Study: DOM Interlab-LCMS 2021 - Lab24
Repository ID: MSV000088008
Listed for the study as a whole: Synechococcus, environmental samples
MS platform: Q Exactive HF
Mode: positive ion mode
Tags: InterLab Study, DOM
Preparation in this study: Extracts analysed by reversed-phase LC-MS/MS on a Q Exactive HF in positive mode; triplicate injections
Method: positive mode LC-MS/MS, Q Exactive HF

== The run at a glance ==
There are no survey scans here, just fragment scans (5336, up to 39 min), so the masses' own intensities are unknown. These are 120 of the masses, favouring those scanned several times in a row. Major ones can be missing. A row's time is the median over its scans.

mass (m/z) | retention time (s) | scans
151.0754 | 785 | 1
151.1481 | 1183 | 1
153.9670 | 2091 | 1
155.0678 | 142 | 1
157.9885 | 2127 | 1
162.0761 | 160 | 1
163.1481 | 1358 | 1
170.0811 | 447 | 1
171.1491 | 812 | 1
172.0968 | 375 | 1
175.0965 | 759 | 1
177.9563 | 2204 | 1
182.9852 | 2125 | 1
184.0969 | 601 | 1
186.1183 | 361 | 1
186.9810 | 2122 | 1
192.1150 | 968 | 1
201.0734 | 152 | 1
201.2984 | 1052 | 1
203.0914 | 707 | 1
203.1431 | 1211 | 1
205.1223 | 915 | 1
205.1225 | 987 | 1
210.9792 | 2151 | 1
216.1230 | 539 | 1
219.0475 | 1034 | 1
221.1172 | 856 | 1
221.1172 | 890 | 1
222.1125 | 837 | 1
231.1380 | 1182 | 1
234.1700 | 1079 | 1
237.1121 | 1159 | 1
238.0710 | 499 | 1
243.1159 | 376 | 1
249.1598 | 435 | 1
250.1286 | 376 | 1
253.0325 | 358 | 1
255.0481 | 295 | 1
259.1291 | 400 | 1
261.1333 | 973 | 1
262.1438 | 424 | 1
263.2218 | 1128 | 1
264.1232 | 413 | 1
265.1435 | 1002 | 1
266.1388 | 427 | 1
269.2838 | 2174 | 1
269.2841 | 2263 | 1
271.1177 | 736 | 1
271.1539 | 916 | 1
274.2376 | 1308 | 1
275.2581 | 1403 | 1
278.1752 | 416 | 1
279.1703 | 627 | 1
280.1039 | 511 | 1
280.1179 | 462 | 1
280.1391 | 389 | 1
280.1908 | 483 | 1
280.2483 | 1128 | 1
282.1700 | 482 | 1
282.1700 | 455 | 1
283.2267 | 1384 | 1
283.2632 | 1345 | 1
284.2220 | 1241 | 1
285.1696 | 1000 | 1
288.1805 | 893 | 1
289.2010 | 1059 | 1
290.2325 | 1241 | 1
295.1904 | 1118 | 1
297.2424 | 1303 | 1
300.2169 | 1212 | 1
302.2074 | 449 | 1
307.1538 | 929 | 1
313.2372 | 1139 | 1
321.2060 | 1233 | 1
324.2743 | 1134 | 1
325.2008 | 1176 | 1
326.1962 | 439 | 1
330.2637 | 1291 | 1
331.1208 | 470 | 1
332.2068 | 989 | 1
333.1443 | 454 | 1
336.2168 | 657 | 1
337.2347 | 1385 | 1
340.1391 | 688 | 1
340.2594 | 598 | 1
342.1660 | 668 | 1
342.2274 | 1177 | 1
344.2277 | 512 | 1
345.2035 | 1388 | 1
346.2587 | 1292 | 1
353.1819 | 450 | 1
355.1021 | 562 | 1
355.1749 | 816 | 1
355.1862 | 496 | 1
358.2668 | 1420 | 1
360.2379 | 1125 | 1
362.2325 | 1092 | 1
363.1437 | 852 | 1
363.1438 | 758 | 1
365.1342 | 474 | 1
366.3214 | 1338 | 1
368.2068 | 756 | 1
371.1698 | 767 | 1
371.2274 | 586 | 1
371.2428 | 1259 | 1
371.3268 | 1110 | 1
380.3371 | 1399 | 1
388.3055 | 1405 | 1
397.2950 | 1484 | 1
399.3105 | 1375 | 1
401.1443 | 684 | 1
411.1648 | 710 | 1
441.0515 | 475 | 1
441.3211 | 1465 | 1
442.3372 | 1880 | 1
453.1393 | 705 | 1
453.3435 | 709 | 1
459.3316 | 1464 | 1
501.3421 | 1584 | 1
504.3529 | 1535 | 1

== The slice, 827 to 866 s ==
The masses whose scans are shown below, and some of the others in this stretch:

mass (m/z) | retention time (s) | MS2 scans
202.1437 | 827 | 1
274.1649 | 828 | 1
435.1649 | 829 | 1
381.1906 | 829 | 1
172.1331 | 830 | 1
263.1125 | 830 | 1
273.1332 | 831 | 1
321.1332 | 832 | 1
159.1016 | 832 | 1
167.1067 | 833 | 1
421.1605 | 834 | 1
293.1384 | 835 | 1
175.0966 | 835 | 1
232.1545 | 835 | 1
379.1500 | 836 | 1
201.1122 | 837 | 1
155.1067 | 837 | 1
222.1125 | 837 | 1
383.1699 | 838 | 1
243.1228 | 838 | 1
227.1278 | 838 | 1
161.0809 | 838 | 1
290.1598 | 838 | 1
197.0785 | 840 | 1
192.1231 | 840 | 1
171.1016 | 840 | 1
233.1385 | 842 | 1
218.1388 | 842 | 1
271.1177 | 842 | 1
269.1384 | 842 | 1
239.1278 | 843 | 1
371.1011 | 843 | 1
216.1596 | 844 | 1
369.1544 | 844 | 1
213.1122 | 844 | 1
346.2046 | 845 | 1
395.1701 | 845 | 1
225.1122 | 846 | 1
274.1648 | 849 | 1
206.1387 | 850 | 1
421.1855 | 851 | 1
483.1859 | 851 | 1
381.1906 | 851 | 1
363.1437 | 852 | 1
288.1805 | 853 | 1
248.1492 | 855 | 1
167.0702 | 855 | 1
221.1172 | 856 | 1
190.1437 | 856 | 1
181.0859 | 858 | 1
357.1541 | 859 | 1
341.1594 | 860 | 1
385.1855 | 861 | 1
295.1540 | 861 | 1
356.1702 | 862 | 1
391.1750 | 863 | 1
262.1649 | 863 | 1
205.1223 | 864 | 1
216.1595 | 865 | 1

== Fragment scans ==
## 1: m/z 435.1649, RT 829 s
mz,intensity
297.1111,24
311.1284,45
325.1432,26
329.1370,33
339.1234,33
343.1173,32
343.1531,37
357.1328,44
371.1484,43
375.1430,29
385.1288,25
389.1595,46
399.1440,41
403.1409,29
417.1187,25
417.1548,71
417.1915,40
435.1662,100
Likely formula C22H26O9 ([M+H]+, ion C22H27O9+).
Peak formulas, by exact mass:
  311.1284 C19H19O4+
  325.1432 C20H21O4+
  339.1234 C20H19O5+
  343.1173 C19H19O6+
  357.1328 C20H21O6+
  371.1484 C21H23O6+
  385.1288 C21H21O7+
  389.1595 C21H25O7+
  399.1440 C22H23O7+
  417.1548 C22H25O8+
  435.1662 precursor

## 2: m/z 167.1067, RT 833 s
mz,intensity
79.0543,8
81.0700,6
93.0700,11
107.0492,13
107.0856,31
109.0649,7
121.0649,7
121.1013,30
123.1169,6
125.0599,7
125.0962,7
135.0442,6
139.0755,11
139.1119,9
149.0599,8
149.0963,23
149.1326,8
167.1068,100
Composition C10H15O2+; not identified further.
Peak formulas, by exact mass:
  79.0543 C6H7+
  81.0700 C6H9+
  93.0700 C7H9+
  107.0492 C7H7O+
  107.0856 C8H11+
  109.0649 C7H9O+
  121.0649 C8H9O+
  121.1013 C9H13+
  123.1169 C9H15+
  125.0599 C7H9O2+
  125.0962 C8H13O+
  139.0755 C8H11O2+
  139.1119 C9H15O+
  149.0963 C10H13O+
  167.1068 precursor

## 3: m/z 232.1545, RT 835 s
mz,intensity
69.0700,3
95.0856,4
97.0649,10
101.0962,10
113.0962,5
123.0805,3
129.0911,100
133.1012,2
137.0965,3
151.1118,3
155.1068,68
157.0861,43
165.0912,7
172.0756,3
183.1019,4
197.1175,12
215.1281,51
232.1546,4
Composition C11H22NO4+; not identified further.
Peak formulas, by exact mass:
  95.0856 C7H11+
  97.0649 C6H9O+
  101.0962 C6H13O+
  113.0962 C7H13O+
  129.0911 C7H13O2+
  155.1068 C9H15O2+
  157.0861 C8H13O3+
  165.0912 C10H13O2+
  197.1175 C11H17O3+
  215.1281 C11H19O4+
  232.1546 precursor

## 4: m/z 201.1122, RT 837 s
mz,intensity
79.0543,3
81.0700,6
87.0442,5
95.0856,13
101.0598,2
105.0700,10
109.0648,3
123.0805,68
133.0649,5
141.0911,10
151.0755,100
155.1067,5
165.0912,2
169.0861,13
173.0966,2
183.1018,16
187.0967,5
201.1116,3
Likely formula C10H16O4 ([M+H]+, ion C10H17O4+).
Peak formulas, by exact mass:
  81.0700 C6H9+
  87.0442 C4H7O2+
  95.0856 C7H11+
  105.0700 C8H9+
  123.0805 C8H11O+
  133.0649 C9H9O+
  141.0911 C8H13O2+
  151.0755 C9H11O2+
  155.1067 C9H15O2+
  169.0861 C9H13O3+
  183.1018 C10H15O3+
  187.0967 C9H15O4+
  201.1116 precursor
Possible structures for C10H16O4 [M+H]+ (probability):
  COC(=O)C1C(CC=O)CC(O)C1C (0.13)
  COC(=O)C1CC2CCC1C(O)C2O (0.05)
  2-(4-methoxycarbonylcyclohexyl)acetic acid, COC(=O)C1CCC(CC(=O)O)CC1 (0.04)
  methyl 5-(5-oxooxolan-2-yl)pentanoate, COC(=O)CCCCC1CCC(=O)O1 (0.03)
  not listed (0.75)

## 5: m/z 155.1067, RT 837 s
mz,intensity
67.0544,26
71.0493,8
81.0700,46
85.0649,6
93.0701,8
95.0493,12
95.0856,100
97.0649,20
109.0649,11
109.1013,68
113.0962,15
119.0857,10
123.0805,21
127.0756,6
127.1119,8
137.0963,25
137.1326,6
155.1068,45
Composition C9H15O2+; not identified further.
Peak formulas, by exact mass:
  67.0544 C5H7+
  71.0493 C4H7O+
  81.0700 C6H9+
  85.0649 C5H9O+
  93.0701 C7H9+
  95.0493 C6H7O+
  95.0856 C7H11+
  97.0649 C6H9O+
  109.0649 C7H9O+
  109.1013 C8H13+
  113.0962 C7H13O+
  119.0857 C9H11+
  123.0805 C8H11O+
  127.0756 C7H11O2+
  127.1119 C8H15O+
  137.0963 C9H13O+
  155.1068 precursor

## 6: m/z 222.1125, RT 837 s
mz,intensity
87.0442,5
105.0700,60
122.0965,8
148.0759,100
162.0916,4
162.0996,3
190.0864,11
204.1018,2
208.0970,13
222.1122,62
Likely formula C12H15NO3 ([M+H]+, ion C12H16NO3+).
Peak formulas, by exact mass:
  87.0442 C4H7O2+
  105.0700 C8H9+
  122.0965 C8H12N+
  148.0759 C9H10NO+
  190.0864 C11H12NO2+
  208.0970 C11H14NO3+
  222.1122 precursor
Possible structures for C12H15NO3 [M+H]+ (probability):
  methyl 3-oxo-3-(2-phenylethylamino)propanoate, COC(=O)CC(=O)NCCc1ccccc1 (0.18)
  O=C(O)CCC(=O)NCCc1ccccc1 (0.04)
  not listed (0.78)

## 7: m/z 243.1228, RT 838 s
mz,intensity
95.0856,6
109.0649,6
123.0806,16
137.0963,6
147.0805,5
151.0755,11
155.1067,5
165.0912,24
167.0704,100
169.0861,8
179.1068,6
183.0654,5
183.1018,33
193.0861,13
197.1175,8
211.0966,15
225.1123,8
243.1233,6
Likely formula C12H18O5 ([M+H]+, ion C12H19O5+).
Peak formulas, by exact mass:
  95.0856 C7H11+
  109.0649 C7H9O+
  123.0806 C8H11O+
  137.0963 C9H13O+
  147.0805 C10H11O+
  151.0755 C9H11O2+
  155.1067 C9H15O2+
  165.0912 C10H13O2+
  167.0704 C9H11O3+
  169.0861 C9H13O3+
  179.1068 C11H15O2+
  183.0654 C9H11O4+
  183.1018 C10H15O3+
  193.0861 C11H13O3+
  197.1175 C11H17O3+
  211.0966 C11H15O4+
  225.1123 C12H17O4+
  243.1233 precursor

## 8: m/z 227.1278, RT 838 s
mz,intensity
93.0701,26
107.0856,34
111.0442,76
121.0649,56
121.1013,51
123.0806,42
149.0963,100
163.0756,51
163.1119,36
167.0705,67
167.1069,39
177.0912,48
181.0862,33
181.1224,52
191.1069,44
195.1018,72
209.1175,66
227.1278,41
Composition C12H19O4+; not identified further.
Peak formulas, by exact mass:
  93.0701 C7H9+
  107.0856 C8H11+
  111.0442 C6H7O2+
  121.0649 C8H9O+
  121.1013 C9H13+
  123.0806 C8H11O+
  149.0963 C10H13O+
  163.0756 C10H11O2+
  163.1119 C11H15O+
  167.0705 C9H11O3+
  167.1069 C10H15O2+
  177.0912 C11H13O2+
  181.0862 C10H13O3+
  181.1224 C11H17O2+
  191.1069 C12H15O2+
  195.1018 C11H15O3+
  209.1175 C12H17O3+
  227.1278 precursor

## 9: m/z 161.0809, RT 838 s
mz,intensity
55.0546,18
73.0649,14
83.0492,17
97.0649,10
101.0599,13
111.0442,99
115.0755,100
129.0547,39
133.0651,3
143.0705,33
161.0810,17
Composition C7H13O4+; not identified further. Possibly formed in the source.
Peak formulas, by exact mass:
  55.0546 C4H7+
  73.0649 C4H9O+
  83.0492 C5H7O+
  97.0649 C6H9O+
  101.0599 C5H9O2+
  111.0442 C6H7O2+
  115.0755 C6H11O2+
  129.0547 C6H9O3+
  143.0705 C7H11O3+
  161.0810 precursor

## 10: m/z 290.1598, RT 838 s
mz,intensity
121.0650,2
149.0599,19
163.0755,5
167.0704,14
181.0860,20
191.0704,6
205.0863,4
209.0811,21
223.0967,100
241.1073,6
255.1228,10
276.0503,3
Likely formula C13H20O6 ([M+NH4]+, ion C13H24NO6+).
Peak formulas, by exact mass:
  149.0599 C9H9O2+
  163.0755 C10H11O2+
  181.0860 C10H13O3+
  191.0704 C11H11O3+
  205.0863 C12H13O3+
  209.0811 C11H13O4+
  223.0967 C12H15O4+
  241.1073 C12H17O5+
  255.1228 C13H19O5+

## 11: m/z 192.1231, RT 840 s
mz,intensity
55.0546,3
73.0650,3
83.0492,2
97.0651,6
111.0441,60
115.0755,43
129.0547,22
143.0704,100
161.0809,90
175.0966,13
Composition C8H18NO4+; not identified further.
Peak formulas, by exact mass:
  97.0651 C6H9O+
  111.0441 C6H7O2+
  115.0755 C6H11O2+
  129.0547 C6H9O3+
  143.0704 C7H11O3+
  161.0809 C7H13O4+
  175.0966 C8H15O4+

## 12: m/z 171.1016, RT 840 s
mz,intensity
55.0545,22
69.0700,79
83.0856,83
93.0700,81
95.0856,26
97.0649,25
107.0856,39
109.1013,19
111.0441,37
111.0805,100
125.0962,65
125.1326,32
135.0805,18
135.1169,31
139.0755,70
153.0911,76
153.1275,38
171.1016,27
Likely formula C9H14O3 ([M+H]+, ion C9H15O3+).
Peak formulas, by exact mass:
  55.0545 C4H7+
  69.0700 C5H9+
  83.0856 C6H11+
  93.0700 C7H9+
  95.0856 C7H11+
  97.0649 C6H9O+
  107.0856 C8H11+
  109.1013 C8H13+
  111.0441 C6H7O2+
  111.0805 C7H11O+
  125.0962 C8H13O+
  135.0805 C9H11O+
  139.0755 C8H11O2+
  153.0911 C9H13O2+
  171.1016 precursor
Possible structures for C9H14O3 [M+H]+ (probability):
  4-hydroxybut-2-enyl 2-methylbut-2-enoate, CC=C(C)C(=O)OCC=CCO (0.09)
  [(Z)-hex-2-enyl] 2-oxopropanoate, CCCC=CCOC(=O)C(C)=O (0.04)
  not listed (0.87)

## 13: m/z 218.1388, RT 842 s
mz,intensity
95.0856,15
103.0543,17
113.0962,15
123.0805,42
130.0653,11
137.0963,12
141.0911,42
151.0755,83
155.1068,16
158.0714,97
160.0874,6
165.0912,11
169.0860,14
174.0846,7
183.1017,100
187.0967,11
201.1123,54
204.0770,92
Likely formula C10H16O4 ([M+NH4]+, ion C10H20NO4+).
Peak formulas, by exact mass:
  95.0856 C7H11+
  103.0543 C8H7+
  113.0962 C7H13O+
  123.0805 C8H11O+
  137.0963 C9H13O+
  141.0911 C8H13O2+
  151.0755 C9H11O2+
  155.1068 C9H15O2+
  165.0912 C10H13O2+
  169.0860 C9H13O3+
  183.1017 C10H15O3+
  187.0967 C9H15O4+
  201.1123 C10H17O4+

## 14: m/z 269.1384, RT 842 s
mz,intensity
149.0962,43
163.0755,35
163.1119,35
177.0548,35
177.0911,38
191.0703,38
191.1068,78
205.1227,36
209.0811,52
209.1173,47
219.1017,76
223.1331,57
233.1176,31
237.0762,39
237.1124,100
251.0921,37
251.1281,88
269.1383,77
Composition C14H21O5+; not identified further.
Peak formulas, by exact mass:
  149.0962 C10H13O+
  163.0755 C10H11O2+
  163.1119 C11H15O+
  177.0911 C11H13O2+
  191.0703 C11H11O3+
  191.1068 C12H15O2+
  205.1227 C13H17O2+
  209.0811 C11H13O4+
  209.1173 C12H17O3+
  219.1017 C13H15O3+
  223.1331 C13H19O3+
  233.1176 C14H17O3+
  237.1124 C13H17O4+
  251.1281 C14H19O4+
  269.1383 precursor

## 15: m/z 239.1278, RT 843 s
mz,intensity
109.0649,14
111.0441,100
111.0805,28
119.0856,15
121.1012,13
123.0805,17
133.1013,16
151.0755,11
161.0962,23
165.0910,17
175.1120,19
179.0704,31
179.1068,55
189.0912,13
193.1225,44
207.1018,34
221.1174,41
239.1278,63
Composition C13H19O4+; not identified further.
Peak formulas, by exact mass:
  109.0649 C7H9O+
  111.0441 C6H7O2+
  111.0805 C7H11O+
  119.0856 C9H11+
  121.1012 C9H13+
  123.0805 C8H11O+
  133.1013 C10H13+
  151.0755 C9H11O2+
  161.0962 C11H13O+
  165.0910 C10H13O2+
  175.1120 C12H15O+
  179.0704 C10H11O3+
  179.1068 C11H15O2+
  189.0912 C12H13O2+
  193.1225 C12H17O2+
  207.1018 C12H15O3+
  221.1174 C13H17O3+
  239.1278 precursor

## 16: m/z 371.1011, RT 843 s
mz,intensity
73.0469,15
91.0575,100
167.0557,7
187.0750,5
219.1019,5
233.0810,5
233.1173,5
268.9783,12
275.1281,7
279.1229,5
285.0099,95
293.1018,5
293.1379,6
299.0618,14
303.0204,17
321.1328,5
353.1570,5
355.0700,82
Reads as siloxane background ion.

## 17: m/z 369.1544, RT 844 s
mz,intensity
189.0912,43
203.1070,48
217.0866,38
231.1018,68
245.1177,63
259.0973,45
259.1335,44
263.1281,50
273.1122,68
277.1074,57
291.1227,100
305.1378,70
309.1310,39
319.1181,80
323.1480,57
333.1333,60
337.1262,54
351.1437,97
Likely formula C18H24O8 ([M+H]+, ion C18H25O8+).
Peak formulas, by exact mass:
  189.0912 C12H13O2+
  203.1070 C13H15O2+
  217.0866 C13H13O3+
  231.1018 C14H15O3+
  245.1177 C15H17O3+
  259.0973 C15H15O4+
  259.1335 C16H19O3+
  263.1281 C15H19O4+
  273.1122 C16H17O4+
  277.1074 C15H17O5+
  291.1227 C16H19O5+
  305.1378 C17H21O5+
  319.1181 C17H19O6+
  333.1333 C18H21O6+
  351.1437 C18H23O7+

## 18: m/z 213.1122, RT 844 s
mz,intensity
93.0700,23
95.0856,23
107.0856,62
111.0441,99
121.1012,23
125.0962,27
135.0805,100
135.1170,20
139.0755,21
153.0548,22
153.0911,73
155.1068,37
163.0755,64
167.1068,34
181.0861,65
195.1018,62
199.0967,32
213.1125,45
Composition C11H17O4+; not identified further.
Peak formulas, by exact mass:
  93.0700 C7H9+
  95.0856 C7H11+
  107.0856 C8H11+
  111.0441 C6H7O2+
  121.1012 C9H13+
  125.0962 C8H13O+
  135.0805 C9H11O+
  135.1170 C10H15+
  139.0755 C8H11O2+
  153.0548 C8H9O3+
  153.0911 C9H13O2+
  155.1068 C9H15O2+
  163.0755 C10H11O2+
  167.1068 C10H15O2+
  181.0861 C10H13O3+
  195.1018 C11H15O3+
  199.0967 C10H15O4+
  213.1125 precursor

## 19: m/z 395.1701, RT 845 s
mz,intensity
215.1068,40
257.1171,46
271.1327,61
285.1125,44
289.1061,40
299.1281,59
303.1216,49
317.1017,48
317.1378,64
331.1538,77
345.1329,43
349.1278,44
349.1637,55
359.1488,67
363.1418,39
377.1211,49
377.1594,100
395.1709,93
Likely formula C20H26O8 ([M+H]+, ion C20H27O8+).
Peak formulas, by exact mass:
  215.1068 C14H15O2+
  257.1171 C16H17O3+
  271.1327 C17H19O3+
  285.1125 C17H17O4+
  299.1281 C18H19O4+
  317.1017 C17H17O6+
  317.1378 C18H21O5+
  331.1538 C19H23O5+
  345.1329 C19H21O6+
  349.1278 C18H21O7+
  359.1488 C20H23O6+
  377.1594 C20H25O7+
  395.1709 precursor

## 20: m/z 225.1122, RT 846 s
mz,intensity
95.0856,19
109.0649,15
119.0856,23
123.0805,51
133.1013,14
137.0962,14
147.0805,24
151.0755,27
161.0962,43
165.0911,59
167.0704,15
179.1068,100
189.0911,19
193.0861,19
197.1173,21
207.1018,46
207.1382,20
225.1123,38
Composition C12H17O4+; not identified further.
Peak formulas, by exact mass:
  95.0856 C7H11+
  109.0649 C7H9O+
  119.0856 C9H11+
  123.0805 C8H11O+
  133.1013 C10H13+
  137.0962 C9H13O+
  147.0805 C10H11O+
  151.0755 C9H11O2+
  161.0962 C11H13O+
  165.0911 C10H13O2+
  167.0704 C9H11O3+
  179.1068 C11H15O2+
  189.0911 C12H13O2+
  193.0861 C11H13O3+
  197.1173 C11H17O3+
  207.1018 C12H15O3+
  225.1123 precursor

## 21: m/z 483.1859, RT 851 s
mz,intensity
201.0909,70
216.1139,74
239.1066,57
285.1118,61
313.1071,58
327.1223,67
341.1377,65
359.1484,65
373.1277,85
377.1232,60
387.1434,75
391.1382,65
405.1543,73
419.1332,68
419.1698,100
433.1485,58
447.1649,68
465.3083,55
Likely formula C23H30O11 ([M+H]+, ion C23H31O11+).
Peak formulas, by exact mass:
  201.0909 C13H13O2+
  216.1139 C14H16O2+•
  239.1066 C16H15O2+
  285.1118 C17H17O4+
  341.1377 C20H21O5+
  359.1484 C20H23O6+
  373.1277 C20H21O7+
  377.1232 C19H21O8+
  387.1434 C21H23O7+
  391.1382 C20H23O8+
  405.1543 C21H25O8+
  419.1332 C21H23O9+
  419.1698 C22H27O8+
  433.1485 C22H25O9+
  447.1649 C23H27O9+

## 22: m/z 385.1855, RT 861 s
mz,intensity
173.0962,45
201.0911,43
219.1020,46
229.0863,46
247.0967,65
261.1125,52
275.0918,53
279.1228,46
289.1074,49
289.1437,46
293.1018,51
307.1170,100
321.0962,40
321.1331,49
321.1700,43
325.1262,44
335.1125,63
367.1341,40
Likely formula C19H28O8 ([M+H]+, ion C19H29O8+).
Peak formulas, by exact mass:
  173.0962 C12H13O+
  201.0911 C13H13O2+
  219.1020 C13H15O3+
  279.1228 C15H19O5+
  289.1074 C16H17O5+
  289.1437 C17H21O4+
  307.1170 C16H19O6+
  321.1331 C17H21O6+
  321.1700 C18H25O5+

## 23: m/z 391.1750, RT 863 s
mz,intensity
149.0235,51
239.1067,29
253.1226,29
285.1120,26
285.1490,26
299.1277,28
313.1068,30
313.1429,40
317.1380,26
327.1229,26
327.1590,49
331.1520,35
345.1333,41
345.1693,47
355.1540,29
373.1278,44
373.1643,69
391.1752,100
Composition C21H27O7+; not identified further.
Peak formulas, by exact mass:
  149.0235 C8H5O3+
  239.1067 C16H15O2+
  253.1226 C17H17O2+
  285.1120 C17H17O4+
  285.1490 C18H21O3+
  299.1277 C18H19O4+
  313.1068 C18H17O5+
  313.1429 C19H21O4+
  317.1380 C18H21O5+
  327.1229 C19H19O5+
  327.1590 C20H23O4+
  345.1333 C19H21O6+
  345.1693 C20H25O5+
  355.1540 C21H23O5+
  373.1643 C21H25O6+
  391.1752 precursor

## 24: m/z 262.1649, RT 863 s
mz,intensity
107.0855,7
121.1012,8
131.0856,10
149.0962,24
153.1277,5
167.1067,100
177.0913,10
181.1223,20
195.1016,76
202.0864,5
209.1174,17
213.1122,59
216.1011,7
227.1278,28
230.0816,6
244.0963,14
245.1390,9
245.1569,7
Likely formula C12H20O5 ([M+NH4]+, ion C12H24NO5+).
Peak formulas, by exact mass:
  107.0855 C8H11+
  121.1012 C9H13+
  131.0856 C10H11+
  149.0962 C10H13O+
  153.1277 C10H17O+
  167.1067 C10H15O2+
  177.0913 C11H13O2+
  181.1223 C11H17O2+
  195.1016 C11H15O3+
  209.1174 C12H17O3+
  213.1122 C11H17O4+
  227.1278 C12H19O4+
  245.1390 C12H21O5+

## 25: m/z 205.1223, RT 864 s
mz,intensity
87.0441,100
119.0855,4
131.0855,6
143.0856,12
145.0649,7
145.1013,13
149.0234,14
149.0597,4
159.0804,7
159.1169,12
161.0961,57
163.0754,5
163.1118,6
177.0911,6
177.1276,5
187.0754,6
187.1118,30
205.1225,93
Composition C13H17O2+; not identified further.
Peak formulas, by exact mass:
  87.0441 C4H7O2+
  119.0855 C9H11+
  131.0855 C10H11+
  143.0856 C11H11+
  145.0649 C10H9O+
  145.1013 C11H13+
  159.0804 C11H11O+
  159.1169 C12H15+
  161.0961 C11H13O+
  163.0754 C10H11O2+
  163.1118 C11H15O+
  177.0911 C11H13O2+
  177.1276 C12H17O+
  187.1118 C13H15O+
  205.1225 precursor

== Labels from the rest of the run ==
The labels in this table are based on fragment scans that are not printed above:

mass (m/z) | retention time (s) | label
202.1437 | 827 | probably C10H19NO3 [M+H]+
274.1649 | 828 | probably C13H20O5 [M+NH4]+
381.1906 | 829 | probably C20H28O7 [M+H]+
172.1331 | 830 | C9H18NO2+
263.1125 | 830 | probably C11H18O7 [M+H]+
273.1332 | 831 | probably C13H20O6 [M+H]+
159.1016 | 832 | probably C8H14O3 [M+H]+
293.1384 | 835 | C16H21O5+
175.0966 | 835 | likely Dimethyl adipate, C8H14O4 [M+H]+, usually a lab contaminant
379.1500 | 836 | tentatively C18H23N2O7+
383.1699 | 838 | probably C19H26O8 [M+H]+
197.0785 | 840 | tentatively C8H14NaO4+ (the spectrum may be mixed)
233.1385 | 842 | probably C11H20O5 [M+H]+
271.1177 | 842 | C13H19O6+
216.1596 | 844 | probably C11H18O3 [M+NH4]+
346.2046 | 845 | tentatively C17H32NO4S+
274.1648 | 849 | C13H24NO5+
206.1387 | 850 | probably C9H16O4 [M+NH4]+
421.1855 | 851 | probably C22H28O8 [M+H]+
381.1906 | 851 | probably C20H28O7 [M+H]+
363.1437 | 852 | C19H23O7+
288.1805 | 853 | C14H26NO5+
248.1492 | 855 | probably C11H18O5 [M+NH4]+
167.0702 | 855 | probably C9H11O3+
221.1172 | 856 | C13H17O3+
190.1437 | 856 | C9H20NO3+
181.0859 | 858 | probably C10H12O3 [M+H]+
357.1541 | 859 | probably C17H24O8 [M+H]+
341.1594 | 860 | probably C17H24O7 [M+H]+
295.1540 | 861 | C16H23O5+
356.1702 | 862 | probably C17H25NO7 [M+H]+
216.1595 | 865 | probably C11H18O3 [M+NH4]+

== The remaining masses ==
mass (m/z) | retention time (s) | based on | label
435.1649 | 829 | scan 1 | probably C22H26O9 [M+H]+
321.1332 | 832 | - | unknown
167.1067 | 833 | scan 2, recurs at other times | C10H15O2+ (perhaps background, or a peak's tail)
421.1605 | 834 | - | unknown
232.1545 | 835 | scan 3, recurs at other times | C11H22NO4+ (perhaps background, or a peak's tail)
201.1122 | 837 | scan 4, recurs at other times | probably C10H16O4 [M+H]+ (perhaps background, or a peak's tail)
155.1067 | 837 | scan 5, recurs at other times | C9H15O2+ (perhaps background, or a peak's tail)
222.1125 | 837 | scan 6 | probably C12H15NO3 [M+H]+
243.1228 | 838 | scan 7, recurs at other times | probably C12H18O5 [M+H]+ (perhaps background, or a peak's tail)
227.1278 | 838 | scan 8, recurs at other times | C12H19O4+ (perhaps background, or a peak's tail)
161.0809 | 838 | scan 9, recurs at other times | C7H13O4+ (perhaps background, or a peak's tail)
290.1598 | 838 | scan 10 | probably C13H20O6 [M+NH4]+
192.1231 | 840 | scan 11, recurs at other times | C8H18NO4+ (perhaps background, or a peak's tail)
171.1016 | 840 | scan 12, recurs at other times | probably C9H14O3 [M+H]+ (perhaps background, or a peak's tail)
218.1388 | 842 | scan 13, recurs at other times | probably C10H16O4 [M+NH4]+ (perhaps background, or a peak's tail)
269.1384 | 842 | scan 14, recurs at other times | C14H21O5+ (perhaps background, or a peak's tail)
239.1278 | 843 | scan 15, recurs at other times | C13H19O4+ (perhaps background, or a peak's tail)
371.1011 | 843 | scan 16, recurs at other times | probably a siloxane background ion (perhaps background, or a peak's tail)
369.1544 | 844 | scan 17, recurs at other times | probably C18H24O8 [M+H]+ (perhaps background, or a peak's tail)
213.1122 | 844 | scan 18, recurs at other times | C11H17O4+ (perhaps background, or a peak's tail)
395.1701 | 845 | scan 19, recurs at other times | probably C20H26O8 [M+H]+ (perhaps background, or a peak's tail)
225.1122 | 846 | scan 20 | C12H17O4+
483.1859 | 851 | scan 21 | probably C23H30O11 [M+H]+
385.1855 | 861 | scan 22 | probably C19H28O8 [M+H]+
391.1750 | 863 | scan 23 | C21H27O7+
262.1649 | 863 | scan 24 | probably C12H20O5 [M+NH4]+
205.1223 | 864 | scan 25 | C13H17O2+